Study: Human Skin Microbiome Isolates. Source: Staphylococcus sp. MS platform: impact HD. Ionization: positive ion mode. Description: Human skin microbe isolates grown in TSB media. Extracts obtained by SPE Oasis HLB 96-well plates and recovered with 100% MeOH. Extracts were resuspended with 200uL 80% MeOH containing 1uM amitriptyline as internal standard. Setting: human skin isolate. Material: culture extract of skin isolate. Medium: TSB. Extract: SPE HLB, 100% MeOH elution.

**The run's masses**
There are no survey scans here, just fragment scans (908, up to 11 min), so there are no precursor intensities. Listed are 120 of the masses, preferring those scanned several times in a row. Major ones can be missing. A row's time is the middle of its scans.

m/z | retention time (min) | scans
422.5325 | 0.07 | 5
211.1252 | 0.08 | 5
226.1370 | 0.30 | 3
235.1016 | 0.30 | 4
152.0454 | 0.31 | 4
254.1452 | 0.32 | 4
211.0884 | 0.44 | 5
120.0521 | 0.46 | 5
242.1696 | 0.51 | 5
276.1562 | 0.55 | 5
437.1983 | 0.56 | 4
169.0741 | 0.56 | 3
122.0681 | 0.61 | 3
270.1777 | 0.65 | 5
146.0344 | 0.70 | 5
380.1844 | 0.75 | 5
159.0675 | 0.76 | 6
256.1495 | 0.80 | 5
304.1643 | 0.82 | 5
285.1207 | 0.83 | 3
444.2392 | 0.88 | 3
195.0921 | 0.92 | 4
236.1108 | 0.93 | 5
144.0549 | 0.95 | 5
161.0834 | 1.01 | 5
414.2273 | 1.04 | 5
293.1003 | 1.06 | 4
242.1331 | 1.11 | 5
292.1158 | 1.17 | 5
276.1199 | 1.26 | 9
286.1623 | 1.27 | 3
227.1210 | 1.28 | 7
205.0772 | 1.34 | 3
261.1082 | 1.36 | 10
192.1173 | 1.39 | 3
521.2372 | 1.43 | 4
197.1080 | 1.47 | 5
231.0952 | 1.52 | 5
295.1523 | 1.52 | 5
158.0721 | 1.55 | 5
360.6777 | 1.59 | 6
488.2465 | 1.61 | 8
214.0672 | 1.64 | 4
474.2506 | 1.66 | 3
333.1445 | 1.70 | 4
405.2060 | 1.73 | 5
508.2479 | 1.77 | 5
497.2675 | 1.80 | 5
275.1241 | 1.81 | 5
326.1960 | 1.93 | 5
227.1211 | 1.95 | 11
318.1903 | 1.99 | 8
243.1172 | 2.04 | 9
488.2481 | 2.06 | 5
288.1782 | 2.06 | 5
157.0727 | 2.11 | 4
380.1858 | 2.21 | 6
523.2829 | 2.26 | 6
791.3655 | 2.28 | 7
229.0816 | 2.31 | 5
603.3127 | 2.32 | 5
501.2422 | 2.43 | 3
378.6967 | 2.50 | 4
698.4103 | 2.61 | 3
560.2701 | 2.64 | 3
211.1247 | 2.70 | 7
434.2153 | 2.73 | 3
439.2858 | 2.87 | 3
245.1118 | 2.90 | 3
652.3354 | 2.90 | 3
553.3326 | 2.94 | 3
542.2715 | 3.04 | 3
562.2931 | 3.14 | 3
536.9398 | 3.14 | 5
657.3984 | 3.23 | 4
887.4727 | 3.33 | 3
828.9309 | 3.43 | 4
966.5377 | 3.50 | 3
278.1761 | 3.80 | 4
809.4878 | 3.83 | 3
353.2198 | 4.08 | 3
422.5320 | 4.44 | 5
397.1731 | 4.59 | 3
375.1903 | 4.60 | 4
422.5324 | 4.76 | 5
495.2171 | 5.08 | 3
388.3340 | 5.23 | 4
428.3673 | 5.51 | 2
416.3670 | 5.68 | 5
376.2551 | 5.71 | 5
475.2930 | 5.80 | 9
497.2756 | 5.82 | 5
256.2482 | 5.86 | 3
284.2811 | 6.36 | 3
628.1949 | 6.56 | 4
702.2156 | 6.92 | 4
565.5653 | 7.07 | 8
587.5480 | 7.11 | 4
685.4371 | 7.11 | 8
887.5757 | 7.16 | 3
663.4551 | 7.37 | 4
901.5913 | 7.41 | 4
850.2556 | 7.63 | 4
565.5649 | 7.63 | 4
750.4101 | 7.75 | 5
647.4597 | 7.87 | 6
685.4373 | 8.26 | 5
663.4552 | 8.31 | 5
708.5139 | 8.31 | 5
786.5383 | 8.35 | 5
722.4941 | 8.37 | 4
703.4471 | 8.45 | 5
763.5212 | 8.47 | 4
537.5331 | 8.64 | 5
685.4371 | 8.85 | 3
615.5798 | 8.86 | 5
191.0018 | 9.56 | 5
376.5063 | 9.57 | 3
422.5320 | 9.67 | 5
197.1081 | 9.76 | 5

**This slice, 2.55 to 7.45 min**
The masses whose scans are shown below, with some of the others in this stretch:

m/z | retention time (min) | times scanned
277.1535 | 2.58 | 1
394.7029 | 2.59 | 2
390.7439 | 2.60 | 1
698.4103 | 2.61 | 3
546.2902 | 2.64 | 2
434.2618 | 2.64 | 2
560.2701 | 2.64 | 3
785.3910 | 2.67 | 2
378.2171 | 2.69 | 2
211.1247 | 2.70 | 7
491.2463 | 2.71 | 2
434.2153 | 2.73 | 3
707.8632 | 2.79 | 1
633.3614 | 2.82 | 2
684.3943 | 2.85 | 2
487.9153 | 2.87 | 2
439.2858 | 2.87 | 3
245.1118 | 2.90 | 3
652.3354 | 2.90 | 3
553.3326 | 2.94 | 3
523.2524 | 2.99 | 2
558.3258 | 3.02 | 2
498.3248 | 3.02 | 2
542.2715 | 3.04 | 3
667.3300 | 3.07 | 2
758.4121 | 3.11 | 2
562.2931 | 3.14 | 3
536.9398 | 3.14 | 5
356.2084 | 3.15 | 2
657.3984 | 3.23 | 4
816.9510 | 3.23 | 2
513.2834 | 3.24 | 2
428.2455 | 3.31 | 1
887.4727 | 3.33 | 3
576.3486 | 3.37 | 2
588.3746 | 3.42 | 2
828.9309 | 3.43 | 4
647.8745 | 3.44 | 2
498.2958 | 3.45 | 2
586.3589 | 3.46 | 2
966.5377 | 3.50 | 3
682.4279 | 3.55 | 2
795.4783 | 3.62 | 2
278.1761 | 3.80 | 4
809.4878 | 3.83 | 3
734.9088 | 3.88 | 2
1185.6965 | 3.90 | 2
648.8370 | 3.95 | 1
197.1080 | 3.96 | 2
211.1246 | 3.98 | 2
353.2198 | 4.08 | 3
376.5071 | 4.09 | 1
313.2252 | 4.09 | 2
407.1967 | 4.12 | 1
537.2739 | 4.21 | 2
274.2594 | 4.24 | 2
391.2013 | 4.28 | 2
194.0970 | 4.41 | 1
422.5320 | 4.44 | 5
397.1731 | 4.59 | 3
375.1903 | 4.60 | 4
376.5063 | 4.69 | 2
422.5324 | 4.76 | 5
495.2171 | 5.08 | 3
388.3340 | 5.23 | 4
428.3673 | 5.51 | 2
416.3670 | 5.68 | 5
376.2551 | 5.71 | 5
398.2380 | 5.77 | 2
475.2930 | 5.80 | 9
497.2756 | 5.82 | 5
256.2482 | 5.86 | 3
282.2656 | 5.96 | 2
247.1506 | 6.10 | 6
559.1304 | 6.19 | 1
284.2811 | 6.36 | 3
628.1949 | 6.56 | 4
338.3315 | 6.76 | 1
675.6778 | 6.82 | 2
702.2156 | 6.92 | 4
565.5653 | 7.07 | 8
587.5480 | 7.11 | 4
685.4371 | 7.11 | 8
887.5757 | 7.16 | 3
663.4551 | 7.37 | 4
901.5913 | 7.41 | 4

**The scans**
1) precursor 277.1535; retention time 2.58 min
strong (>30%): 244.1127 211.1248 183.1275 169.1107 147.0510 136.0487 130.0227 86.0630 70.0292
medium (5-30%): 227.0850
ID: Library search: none. No confident formula. Small ions: 70.0292 C3H4NO+.

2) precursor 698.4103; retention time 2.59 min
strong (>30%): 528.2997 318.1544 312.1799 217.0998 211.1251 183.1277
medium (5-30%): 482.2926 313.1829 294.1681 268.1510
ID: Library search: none. No confident formula.

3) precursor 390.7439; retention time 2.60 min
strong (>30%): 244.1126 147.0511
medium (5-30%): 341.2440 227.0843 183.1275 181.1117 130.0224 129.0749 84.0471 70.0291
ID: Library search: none. No confident formula. Small ions: 70.0291 C3H4NO+.

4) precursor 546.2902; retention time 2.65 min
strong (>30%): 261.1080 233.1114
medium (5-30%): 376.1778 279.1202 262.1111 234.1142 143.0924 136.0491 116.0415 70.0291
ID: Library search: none. No confident formula. Small ions: 143.0924 C5H11N4O+, 70.0291 C3H4NO+.

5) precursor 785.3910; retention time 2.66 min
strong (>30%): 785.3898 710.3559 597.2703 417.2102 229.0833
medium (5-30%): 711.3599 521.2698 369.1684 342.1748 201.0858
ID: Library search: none. No confident formula. Losses from the precursor: C2H5NO2 to 710.3559.

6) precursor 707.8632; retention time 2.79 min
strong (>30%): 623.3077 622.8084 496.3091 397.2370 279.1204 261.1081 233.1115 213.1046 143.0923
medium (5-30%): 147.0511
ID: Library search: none. No confident formula. Small ions: 143.0923 C5H11N4O+.

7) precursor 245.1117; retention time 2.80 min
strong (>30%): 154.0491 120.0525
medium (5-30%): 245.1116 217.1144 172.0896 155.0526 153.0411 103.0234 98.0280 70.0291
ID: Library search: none. No confident formula. Losses from the precursor: C3H9NO2 to 154.0491. Small ions: 70.0291 C3H4NO+.

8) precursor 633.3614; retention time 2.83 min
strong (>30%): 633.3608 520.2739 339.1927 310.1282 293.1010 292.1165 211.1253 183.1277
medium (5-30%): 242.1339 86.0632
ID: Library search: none. No confident formula.

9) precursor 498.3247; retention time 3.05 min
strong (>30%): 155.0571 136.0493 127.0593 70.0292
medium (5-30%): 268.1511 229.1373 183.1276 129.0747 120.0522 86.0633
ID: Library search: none. No confident formula. Small ions: 70.0292 C3H4NO+.

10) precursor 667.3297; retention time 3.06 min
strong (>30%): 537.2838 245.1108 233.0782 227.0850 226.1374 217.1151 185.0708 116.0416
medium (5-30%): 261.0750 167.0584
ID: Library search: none. No confident formula.

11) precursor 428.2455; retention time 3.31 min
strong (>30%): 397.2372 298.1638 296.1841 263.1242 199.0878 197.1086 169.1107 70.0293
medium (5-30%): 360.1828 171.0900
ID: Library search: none. No confident formula. Losses from the precursor: C5H8 to 360.1828. Small ions: 70.0293 C3H4NO+.

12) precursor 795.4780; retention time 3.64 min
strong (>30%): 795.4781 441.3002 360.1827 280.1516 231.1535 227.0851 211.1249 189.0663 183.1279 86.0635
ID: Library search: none. No confident formula.

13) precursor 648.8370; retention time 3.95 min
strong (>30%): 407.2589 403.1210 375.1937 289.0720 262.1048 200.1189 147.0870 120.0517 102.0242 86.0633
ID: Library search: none. No confident formula.

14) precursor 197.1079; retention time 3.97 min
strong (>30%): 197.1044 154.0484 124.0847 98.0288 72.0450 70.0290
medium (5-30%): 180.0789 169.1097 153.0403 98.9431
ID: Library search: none. No confident formula.

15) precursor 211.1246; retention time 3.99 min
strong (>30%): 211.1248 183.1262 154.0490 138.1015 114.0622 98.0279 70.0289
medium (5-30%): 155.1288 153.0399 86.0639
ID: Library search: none. No confident formula.

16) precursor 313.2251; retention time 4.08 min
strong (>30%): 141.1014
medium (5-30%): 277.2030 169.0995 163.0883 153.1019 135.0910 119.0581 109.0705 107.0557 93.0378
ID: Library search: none. No confident formula. Losses from the precursor: 2 H2O to 277.2030. Small ions: 153.1019 C8H13N2O+.

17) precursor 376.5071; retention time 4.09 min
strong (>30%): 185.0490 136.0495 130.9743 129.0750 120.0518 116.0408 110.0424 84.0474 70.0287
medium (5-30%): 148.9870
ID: Reads as inorganic or metal-containing ion. This scan alone may not settle the call.

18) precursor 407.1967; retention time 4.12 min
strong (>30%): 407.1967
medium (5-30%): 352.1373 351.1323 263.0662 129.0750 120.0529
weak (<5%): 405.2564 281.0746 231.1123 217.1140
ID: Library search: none. No confident formula. Losses from the precursor: C4H8 to 351.1323.

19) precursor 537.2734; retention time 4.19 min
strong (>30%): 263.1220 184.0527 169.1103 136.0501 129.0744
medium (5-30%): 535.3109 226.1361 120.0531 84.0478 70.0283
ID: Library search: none. No confident formula. Small ions: 136.0501 C6H6N3O+, 70.0283 C3H4NO+.

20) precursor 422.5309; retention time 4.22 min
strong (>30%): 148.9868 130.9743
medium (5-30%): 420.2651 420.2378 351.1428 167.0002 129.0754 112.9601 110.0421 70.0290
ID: Reads as inorganic or metal-containing ion.

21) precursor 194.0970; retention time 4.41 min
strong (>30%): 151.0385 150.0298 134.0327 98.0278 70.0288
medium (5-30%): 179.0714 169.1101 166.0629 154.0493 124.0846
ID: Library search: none. No confident formula.

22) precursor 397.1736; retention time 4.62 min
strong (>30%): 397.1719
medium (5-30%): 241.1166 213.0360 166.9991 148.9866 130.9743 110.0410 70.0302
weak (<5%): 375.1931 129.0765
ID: Tentative composition C20H26N2NaO5+. This scan alone may not settle the call.

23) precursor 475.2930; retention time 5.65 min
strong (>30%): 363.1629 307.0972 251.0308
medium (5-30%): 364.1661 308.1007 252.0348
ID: Tentative composition C26H35N8O+. This ion alone may not settle the call. Some main peaks are unassigned, so the spectrum may be mixed.

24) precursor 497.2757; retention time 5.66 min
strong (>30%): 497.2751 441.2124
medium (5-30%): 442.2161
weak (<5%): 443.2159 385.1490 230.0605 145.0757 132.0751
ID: Tentative composition C26H34N8NaO+. This scan alone may not settle the call.
Fragment ions:
- m/z 145.0757 C9H9N2+
- m/z 385.1490 C18H18N8NaO+ (C8H16 lost)
- m/z 441.2124 C22H26N8NaO+ (C4H8 lost)
- m/z 497.2751 C26H34N8NaO+ (precursor)

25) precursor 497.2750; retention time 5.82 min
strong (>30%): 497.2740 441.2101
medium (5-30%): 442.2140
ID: Tentative composition C27H37N4O5+. This scan alone may not settle the call.

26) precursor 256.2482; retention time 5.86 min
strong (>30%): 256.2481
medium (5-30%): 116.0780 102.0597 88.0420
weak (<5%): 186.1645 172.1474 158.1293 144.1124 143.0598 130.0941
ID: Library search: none. No confident formula.

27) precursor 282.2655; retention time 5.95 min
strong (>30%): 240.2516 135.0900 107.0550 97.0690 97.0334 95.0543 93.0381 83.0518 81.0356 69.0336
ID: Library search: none. No confident formula. Small ions: 69.0336 C4H5O+.

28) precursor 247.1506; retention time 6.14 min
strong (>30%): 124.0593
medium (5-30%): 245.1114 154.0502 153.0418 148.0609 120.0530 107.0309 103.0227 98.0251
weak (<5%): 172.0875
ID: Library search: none. No confident formula.

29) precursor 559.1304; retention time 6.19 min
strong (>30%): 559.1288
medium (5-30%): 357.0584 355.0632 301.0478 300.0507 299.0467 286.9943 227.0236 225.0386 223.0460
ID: Tentative composition C26H25ClN6NaO3S+. This scan alone may not settle the call.
Fragment ions:
- m/z 223.0460 C6H9ClN6Na+
- m/z 225.0386 C9H6N4NaO2+
- m/z 286.9943 C10H5ClN4NaO3+
- m/z 357.0584 C22H13O3S+
- m/z 559.1288 C26H25ClN6NaO3S+ (precursor)
Chance of each structure for C26H25ClN6O3S [M+Na]+:
- N#CCCN(C1CCCC1)S(=O)(=O)c1ccc(Nc2ncc3c(n2)-c2ccc(Cl)cc2NC(=O)C3)cc1 (8%)
- [C-]#[N+]CCN(C1CCCC1)S(=O)(=O)c1ccc(Nc2ncc3c(n2)-c2ccc(Cl)cc2NC(=O)C3)cc1 (3%)
- not listed (89%)

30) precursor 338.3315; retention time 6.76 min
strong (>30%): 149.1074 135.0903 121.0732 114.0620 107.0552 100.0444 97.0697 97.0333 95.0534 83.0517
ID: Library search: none. No confident formula.

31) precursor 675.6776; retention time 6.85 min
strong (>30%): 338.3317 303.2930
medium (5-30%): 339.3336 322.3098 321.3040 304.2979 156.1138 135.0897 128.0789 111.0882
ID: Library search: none. No confident formula.

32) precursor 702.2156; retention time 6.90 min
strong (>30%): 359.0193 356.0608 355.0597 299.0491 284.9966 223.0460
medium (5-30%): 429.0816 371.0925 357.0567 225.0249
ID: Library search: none. Candidate ion formulas, none certain: C33H40N3O10S2+ 0.09.

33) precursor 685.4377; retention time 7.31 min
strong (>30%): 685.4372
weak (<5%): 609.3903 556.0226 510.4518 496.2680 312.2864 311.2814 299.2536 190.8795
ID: Tentative composition C37H67O7P2+. This scan alone may not settle the call.

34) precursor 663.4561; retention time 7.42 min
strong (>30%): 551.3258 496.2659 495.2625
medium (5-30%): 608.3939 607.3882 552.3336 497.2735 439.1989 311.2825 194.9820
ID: The ion is C42H64O4P+. This scan alone may not settle the call.

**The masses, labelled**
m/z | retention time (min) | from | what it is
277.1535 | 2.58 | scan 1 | no label
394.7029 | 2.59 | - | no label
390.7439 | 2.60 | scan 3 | no label
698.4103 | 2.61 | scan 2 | no label
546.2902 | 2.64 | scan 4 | no label
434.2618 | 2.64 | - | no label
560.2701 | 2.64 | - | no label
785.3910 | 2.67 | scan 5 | no label
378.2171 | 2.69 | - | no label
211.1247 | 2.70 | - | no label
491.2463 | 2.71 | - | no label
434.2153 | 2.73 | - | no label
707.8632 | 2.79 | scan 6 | no label
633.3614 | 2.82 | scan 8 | no label
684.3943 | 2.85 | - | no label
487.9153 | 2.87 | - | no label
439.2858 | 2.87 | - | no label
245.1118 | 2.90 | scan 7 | no label
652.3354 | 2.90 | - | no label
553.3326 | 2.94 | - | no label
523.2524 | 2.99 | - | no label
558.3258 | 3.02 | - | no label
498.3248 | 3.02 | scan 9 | no label
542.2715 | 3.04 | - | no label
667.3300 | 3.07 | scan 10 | no label
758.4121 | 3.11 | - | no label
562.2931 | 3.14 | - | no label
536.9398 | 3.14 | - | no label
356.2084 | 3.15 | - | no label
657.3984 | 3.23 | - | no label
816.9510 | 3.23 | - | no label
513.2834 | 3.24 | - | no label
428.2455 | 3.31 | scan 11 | no label
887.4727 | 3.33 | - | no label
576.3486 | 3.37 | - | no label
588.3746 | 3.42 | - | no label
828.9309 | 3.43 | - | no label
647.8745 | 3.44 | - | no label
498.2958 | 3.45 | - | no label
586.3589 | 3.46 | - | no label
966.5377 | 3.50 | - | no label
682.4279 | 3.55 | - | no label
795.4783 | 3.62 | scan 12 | no label
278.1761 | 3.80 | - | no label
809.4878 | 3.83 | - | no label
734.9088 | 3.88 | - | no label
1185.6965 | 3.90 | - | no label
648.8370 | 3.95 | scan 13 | no label
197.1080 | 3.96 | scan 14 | no label
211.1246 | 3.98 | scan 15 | no label
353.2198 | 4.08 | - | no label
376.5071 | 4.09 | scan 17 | probably an inorganic or metal-containing ion
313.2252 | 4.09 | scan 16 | no label
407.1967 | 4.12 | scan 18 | no label
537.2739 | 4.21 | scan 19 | no label
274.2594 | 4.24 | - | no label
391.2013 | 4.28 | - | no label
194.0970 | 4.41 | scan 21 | no label
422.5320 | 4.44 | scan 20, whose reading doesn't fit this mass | no label
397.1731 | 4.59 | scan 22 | tentatively C20H26N2NaO5+
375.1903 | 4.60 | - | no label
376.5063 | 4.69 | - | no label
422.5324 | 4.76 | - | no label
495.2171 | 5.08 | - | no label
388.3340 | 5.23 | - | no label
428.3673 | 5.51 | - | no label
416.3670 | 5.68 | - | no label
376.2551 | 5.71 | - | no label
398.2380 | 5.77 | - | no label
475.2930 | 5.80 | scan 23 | tentatively C26H35N8O+ (the spectrum may be mixed)
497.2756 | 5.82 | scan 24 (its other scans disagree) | tentatively C26H34N8NaO+
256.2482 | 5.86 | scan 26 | no label
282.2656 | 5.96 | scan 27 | no label
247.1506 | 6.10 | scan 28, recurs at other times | no label (perhaps background, or a peak's tail)
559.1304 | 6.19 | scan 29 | tentatively C26H25ClN6NaO3S+
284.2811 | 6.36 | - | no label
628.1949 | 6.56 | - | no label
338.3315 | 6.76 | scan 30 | no label
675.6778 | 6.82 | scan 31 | no label
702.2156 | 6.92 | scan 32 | no label
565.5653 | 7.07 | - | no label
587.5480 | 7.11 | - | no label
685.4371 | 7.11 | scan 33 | tentatively C37H67O7P2+
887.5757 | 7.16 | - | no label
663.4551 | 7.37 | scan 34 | probably C42H64O4P+
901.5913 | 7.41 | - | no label